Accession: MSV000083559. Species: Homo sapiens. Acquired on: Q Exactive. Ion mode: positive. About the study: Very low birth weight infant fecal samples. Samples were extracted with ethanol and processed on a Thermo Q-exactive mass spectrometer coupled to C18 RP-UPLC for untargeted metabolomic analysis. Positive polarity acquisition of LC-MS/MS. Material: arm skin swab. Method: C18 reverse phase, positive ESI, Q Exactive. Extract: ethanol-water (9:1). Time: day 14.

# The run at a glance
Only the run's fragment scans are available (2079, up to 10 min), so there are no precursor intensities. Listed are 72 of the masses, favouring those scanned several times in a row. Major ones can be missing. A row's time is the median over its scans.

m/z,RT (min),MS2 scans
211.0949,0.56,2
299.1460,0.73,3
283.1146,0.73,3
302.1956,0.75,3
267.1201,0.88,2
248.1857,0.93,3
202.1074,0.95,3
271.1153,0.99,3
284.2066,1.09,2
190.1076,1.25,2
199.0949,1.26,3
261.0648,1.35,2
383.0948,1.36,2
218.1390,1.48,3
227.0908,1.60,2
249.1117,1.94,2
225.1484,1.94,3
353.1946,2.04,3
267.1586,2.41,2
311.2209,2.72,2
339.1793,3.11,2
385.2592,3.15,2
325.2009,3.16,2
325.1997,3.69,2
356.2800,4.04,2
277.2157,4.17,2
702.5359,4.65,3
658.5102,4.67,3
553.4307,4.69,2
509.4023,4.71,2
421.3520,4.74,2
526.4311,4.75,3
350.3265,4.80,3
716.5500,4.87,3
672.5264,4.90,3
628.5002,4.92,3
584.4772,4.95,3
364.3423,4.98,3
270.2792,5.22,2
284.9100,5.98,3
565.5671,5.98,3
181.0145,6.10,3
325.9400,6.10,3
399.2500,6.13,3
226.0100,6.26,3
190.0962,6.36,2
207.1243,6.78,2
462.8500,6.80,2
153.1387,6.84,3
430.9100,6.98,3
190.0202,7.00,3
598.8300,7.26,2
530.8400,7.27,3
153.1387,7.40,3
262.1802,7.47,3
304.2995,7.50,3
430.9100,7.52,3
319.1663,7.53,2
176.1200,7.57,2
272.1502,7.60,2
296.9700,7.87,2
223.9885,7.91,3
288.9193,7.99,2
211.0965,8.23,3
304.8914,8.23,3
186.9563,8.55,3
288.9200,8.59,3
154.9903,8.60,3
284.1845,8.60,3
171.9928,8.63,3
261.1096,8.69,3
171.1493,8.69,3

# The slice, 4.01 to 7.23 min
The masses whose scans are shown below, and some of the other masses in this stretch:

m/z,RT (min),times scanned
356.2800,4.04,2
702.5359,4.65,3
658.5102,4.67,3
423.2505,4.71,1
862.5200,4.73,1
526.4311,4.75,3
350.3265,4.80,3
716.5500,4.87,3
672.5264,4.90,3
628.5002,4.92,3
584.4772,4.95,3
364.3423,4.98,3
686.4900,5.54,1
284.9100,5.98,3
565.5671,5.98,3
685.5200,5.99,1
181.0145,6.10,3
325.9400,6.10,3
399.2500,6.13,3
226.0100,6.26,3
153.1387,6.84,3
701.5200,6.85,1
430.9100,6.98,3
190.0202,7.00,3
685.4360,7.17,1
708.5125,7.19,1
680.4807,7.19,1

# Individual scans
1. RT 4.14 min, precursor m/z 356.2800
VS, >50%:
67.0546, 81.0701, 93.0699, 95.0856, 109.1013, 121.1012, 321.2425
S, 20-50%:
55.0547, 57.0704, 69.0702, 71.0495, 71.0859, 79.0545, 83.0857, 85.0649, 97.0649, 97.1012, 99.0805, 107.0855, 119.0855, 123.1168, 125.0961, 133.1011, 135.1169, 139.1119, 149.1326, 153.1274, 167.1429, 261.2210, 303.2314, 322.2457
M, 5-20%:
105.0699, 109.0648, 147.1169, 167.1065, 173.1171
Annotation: Level 3: related to the [M+NH4]+ ion of 14-hydroxy-14-(hydroxymethyl)-5,9-dimethyltetracyclo[11.2.1.0,.0,]hexadecane-5-carboxylic acid, CC1(C(=O)O)CCCC2(C)C3CCC4CC3(CCC12)CC4(O)CO, with +H2 (+2.0157 Da). Likely C20H34O4, observed as [M+NH4]+. Treat the relationship as a lead only.
Annotated peaks:
- 149.1326: C11H17+
- 147.1169: C11H15+
- 135.1169: C10H15+
- 133.1011: C10H13+
- 125.0961: C8H13O+
- 123.1168: C9H15+
- 121.1012: C9H13+
- 119.0855: C9H11+
- 109.1013: C8H13+
- 109.0648: C7H9O+
- 107.0855: C8H11+
- 105.0699: C8H9+
- 99.0805: C6H11O+
- 97.1012: C7H13+
- 97.0649: C6H9O+
- 95.0856: C7H11+
- 93.0699: C7H9+
- 85.0649: C5H9O+
- 83.0857: C6H11+
- 81.0701: C6H9+
- 79.0545: C6H7+
- 71.0859: C5H11+
- 71.0495: C4H7O+
- 69.0702: C5H9+
- 67.0546: C5H7+
- 57.0704: C4H9+
- 55.0547: C4H7+

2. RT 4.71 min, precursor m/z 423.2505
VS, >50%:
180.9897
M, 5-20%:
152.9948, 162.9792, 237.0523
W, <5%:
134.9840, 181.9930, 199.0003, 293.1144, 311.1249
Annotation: [M+H]+ of C20H39O7P; best candidate, uncertain: dibutyl 2-dibutoxyphosphorylbutanedioate, CCCCOC(=O)CC(C(=O)OCCCC)P(=O)(OCCCC)OCCCC. Likely class: Organic phosphonic acids and derivatives.
Annotated peaks:
- 237.0523: C8H14O6P+
- 180.9897: C4H6O6P+
- 162.9792: C4H4O5P+
- 152.9948: C3H6O5P+
Chance of each structure for C20H39O7P [M+H]+:
- 63% dibutyl 2-dibutoxyphosphorylbutanedioate, CCCCOC(=O)CC(C(=O)OCCCC)P(=O)(OCCCC)OCCCC
- 37% other

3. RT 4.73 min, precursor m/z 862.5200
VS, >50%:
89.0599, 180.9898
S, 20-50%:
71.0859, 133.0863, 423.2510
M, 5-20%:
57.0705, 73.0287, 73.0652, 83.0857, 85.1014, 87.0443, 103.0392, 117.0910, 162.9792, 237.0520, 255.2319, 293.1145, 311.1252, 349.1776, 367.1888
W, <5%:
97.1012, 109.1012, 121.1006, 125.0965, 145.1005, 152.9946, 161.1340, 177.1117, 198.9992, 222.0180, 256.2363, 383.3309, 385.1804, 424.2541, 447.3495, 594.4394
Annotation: Appears at about the same time as scan 2, and the two masses fit one molecule, C20H39O7P, as [M+H]+ there and [2M+NH4]+ here. That would make the ion C40H82NO14P2+.
Annotated peaks:
- 349.1776: C16H30O6P+
- 311.1252: C12H24O7P+
- 293.1145: C12H22O6P+
- 255.2319: C16H31O2+
- 237.0520: C8H14O6P+
- 180.9898: C4H6O6P+
- 162.9792: C4H4O5P+
- 152.9946: C3H6O5P+
- 133.0863: C6H13O3+
- 117.0910: C6H13O2+
- 103.0392: C4H7O3+
- 89.0599: C4H9O2+
- 87.0443: C4H7O2+
- 85.1014: C6H13+
- 83.0857: C6H11+
- 73.0652: C4H9O+
- 73.0287: C3H5O2+
- 71.0859: C5H11+
- 57.0705: C4H9+

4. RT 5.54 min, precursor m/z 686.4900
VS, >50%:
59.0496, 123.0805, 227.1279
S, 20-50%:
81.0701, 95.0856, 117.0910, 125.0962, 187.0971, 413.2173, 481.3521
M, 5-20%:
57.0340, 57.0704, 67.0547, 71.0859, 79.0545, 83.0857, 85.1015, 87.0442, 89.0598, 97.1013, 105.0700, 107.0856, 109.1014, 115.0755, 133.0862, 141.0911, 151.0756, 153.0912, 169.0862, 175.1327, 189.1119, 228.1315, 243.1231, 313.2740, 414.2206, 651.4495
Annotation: Fragments with one fitting formula: 133.0862 C6H13O3+, 109.1014 C8H13+, 107.0856 C8H11+, 105.0700 C8H9+, 97.1013 C7H13+, 95.0856 C7H11+, 89.0598 C4H9O2+, 87.0442 C4H7O2+, 85.1015 C6H13+, 83.0857 C6H11+, 81.0701 C6H9+, 79.0545 C6H7+, 71.0859 C5H11+, 67.0547 C5H7+, 59.0496 C3H7O+, 57.0704 C4H9+, 57.0340 C3H5O+. Often a marker: 89.0598 (polyethylene glycol unit); isomers are possible. No formula scored well. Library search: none.

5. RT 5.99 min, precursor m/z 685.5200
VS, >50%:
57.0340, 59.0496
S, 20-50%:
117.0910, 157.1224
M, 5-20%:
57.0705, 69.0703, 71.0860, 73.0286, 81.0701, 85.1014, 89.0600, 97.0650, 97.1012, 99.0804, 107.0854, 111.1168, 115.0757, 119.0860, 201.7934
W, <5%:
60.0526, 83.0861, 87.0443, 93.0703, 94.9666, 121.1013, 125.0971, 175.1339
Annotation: Fragments with one fitting formula: 119.0860 C9H11+, 115.0757 C6H11O2+, 111.1168 C8H15+, 107.0854 C8H11+, 97.1012 C7H13+, 97.0650 C6H9O+, 89.0600 C4H9O2+, 85.1014 C6H13+, 81.0701 C6H9+, 73.0286 C3H5O2+, 71.0860 C5H11+, 69.0703 C5H9+, 59.0496 C3H7O+, 57.0705 C4H9+, 57.0340 C3H5O+. Often a marker: 89.0600 (polyethylene glycol unit); isomers are possible. Formula candidates: C46H69O4+ 0.39. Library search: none.

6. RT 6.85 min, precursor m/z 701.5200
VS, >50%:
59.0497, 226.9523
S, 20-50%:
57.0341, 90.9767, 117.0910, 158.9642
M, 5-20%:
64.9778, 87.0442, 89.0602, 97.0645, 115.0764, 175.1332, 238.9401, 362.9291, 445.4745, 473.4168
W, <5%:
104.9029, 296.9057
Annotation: Fragments with one fitting formula: 115.0764 C6H11O2+, 89.0602 C4H9O2+, 87.0442 C4H7O2+, 59.0497 C3H7O+, 57.0341 C3H5O+. No formula scored well. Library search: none.

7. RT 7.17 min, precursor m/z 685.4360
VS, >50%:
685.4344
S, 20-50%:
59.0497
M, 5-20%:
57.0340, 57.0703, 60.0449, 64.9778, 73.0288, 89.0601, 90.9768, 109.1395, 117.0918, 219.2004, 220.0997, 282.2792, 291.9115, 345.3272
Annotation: [M+Na]+ of C42H63O4P, probably Tris(2,4-di-tert-butylphenyl)phosphate, CC(C)(C)c1ccc(OP(=O)(Oc2ccc(C(C)(C)C)cc2C(C)(C)C)Oc2ccc(C(C)(C)C)cc2C(C)(C)C)c(C(C)(C)C)c1. Likely class: Organic phosphoric acids and derivatives. This ion alone may not settle the call.
Annotated peaks:
- 685.4344: C42H63NaO4P+ (precursor)
- 59.0497: C3H7O+
- 57.0703: C4H9+
- 57.0340: C3H5O+

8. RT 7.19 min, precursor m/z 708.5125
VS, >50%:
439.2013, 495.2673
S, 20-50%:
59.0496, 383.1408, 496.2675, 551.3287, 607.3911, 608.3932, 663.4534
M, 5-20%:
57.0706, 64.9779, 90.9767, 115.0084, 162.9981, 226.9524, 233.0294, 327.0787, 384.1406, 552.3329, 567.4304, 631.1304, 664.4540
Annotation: Losses from the precursor: C2H7N to 663.4534. Fragments with one fitting formula: 59.0496 C3H7O+, 57.0706 C4H9+. No formula scored well. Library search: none.

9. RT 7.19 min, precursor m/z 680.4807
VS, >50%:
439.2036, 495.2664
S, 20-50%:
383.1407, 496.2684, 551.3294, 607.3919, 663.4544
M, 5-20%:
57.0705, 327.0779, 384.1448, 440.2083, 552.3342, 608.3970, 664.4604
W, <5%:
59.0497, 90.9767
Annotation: Appears at about the same time as scan 7, and together they fit one molecule, C42H63O4P, as [M+Na]+ there and [M+NH4]+ here. [M+NH4]+ of C42H63O4P, probably Tris(2,4-di-tert-butylphenyl)phosphate, CC(C)(C)c1ccc(OP(=O)(Oc2ccc(C(C)(C)C)cc2C(C)(C)C)Oc2ccc(C(C)(C)C)cc2C(C)(C)C)c(C(C)(C)C)c1. Likely class: Organic phosphoric acids and derivatives.
Annotated peaks:
- 664.4604: C42H65O4P+•
- 663.4544: C42H64O4P+
- 607.3919: C38H56O4P+
- 551.3294: C34H48O4P+
- 495.2664: C30H40O4P+
- 439.2036: C26H32O4P+
- 383.1407: C22H24O4P+
- 327.0779: C18H16O4P+
- 57.0705: C4H9+
Chance of each structure for C42H63O4P [M+NH4]+:
- 86% Tris(2,4-di-tert-butylphenyl)phosphate, CC(C)(C)c1ccc(OP(=O)(Oc2ccc(C(C)(C)C)cc2C(C)(C)C)Oc2ccc(C(C)(C)C)cc2C(C)(C)C)c(C(C)(C)C)c1
- 14% other

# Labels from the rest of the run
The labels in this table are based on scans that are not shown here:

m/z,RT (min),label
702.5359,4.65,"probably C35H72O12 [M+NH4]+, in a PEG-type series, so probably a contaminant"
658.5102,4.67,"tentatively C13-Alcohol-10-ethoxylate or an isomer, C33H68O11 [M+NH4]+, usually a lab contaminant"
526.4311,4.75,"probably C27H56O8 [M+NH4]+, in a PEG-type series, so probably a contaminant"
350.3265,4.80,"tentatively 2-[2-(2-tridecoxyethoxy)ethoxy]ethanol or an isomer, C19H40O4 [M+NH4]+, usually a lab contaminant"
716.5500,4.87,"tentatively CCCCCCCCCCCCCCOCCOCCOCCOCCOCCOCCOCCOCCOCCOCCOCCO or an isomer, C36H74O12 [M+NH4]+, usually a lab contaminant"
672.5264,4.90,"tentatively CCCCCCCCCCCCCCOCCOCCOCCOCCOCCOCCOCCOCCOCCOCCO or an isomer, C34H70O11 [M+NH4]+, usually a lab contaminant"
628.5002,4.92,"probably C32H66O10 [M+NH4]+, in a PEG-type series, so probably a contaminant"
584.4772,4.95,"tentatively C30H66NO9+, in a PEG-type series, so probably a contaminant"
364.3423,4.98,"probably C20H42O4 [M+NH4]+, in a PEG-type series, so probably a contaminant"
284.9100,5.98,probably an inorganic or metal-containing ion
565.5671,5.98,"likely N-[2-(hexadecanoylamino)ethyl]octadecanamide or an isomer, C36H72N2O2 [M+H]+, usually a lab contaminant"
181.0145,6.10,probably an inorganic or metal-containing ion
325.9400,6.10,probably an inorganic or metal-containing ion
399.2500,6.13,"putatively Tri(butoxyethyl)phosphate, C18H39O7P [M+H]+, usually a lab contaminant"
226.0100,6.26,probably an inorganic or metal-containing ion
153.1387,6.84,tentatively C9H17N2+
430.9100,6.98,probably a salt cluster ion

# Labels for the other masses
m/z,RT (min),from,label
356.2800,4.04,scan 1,probably C20H34O4 [M+NH4]+
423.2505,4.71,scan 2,"tentatively dibutyl 2-dibutoxyphosphorylbutanedioate, C20H39O7P [M+H]+, usually a lab contaminant"
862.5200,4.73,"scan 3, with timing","probably [2M+NH4]+ of the molecule that gives 423.2505 (tentatively dibutyl 2-dibutoxyphosphorylbutanedioate), usually a lab contaminant"
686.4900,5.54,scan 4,unlabelled
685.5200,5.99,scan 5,unlabelled
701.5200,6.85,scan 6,unlabelled
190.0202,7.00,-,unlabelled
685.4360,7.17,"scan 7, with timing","probably [M+Na]+ of the molecule that gives 680.4807 (likely Tris(2,4-di-tert-butylphenyl)phosphate), usually a lab contaminant"
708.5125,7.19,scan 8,unlabelled
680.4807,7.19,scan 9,"likely Tris(2,4-di-tert-butylphenyl)phosphate, C42H63O4P [M+NH4]+, usually a lab contaminant"

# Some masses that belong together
- At 4.71 min, 2 masses probably come from one molecule, tentatively dibutyl 2-dibutoxyphosphorylbutanedioate (C20H39O7P), usually a lab contaminant: 423.2505 [M+H]+ and 862.5200 [2M+NH4]+.
- At 7.19 min, 2 masses probably come from one molecule, likely Tris(2,4-di-tert-butylphenyl)phosphate (C42H63O4P), usually a lab contaminant: 680.4807 [M+NH4]+ and 685.4360 [M+Na]+.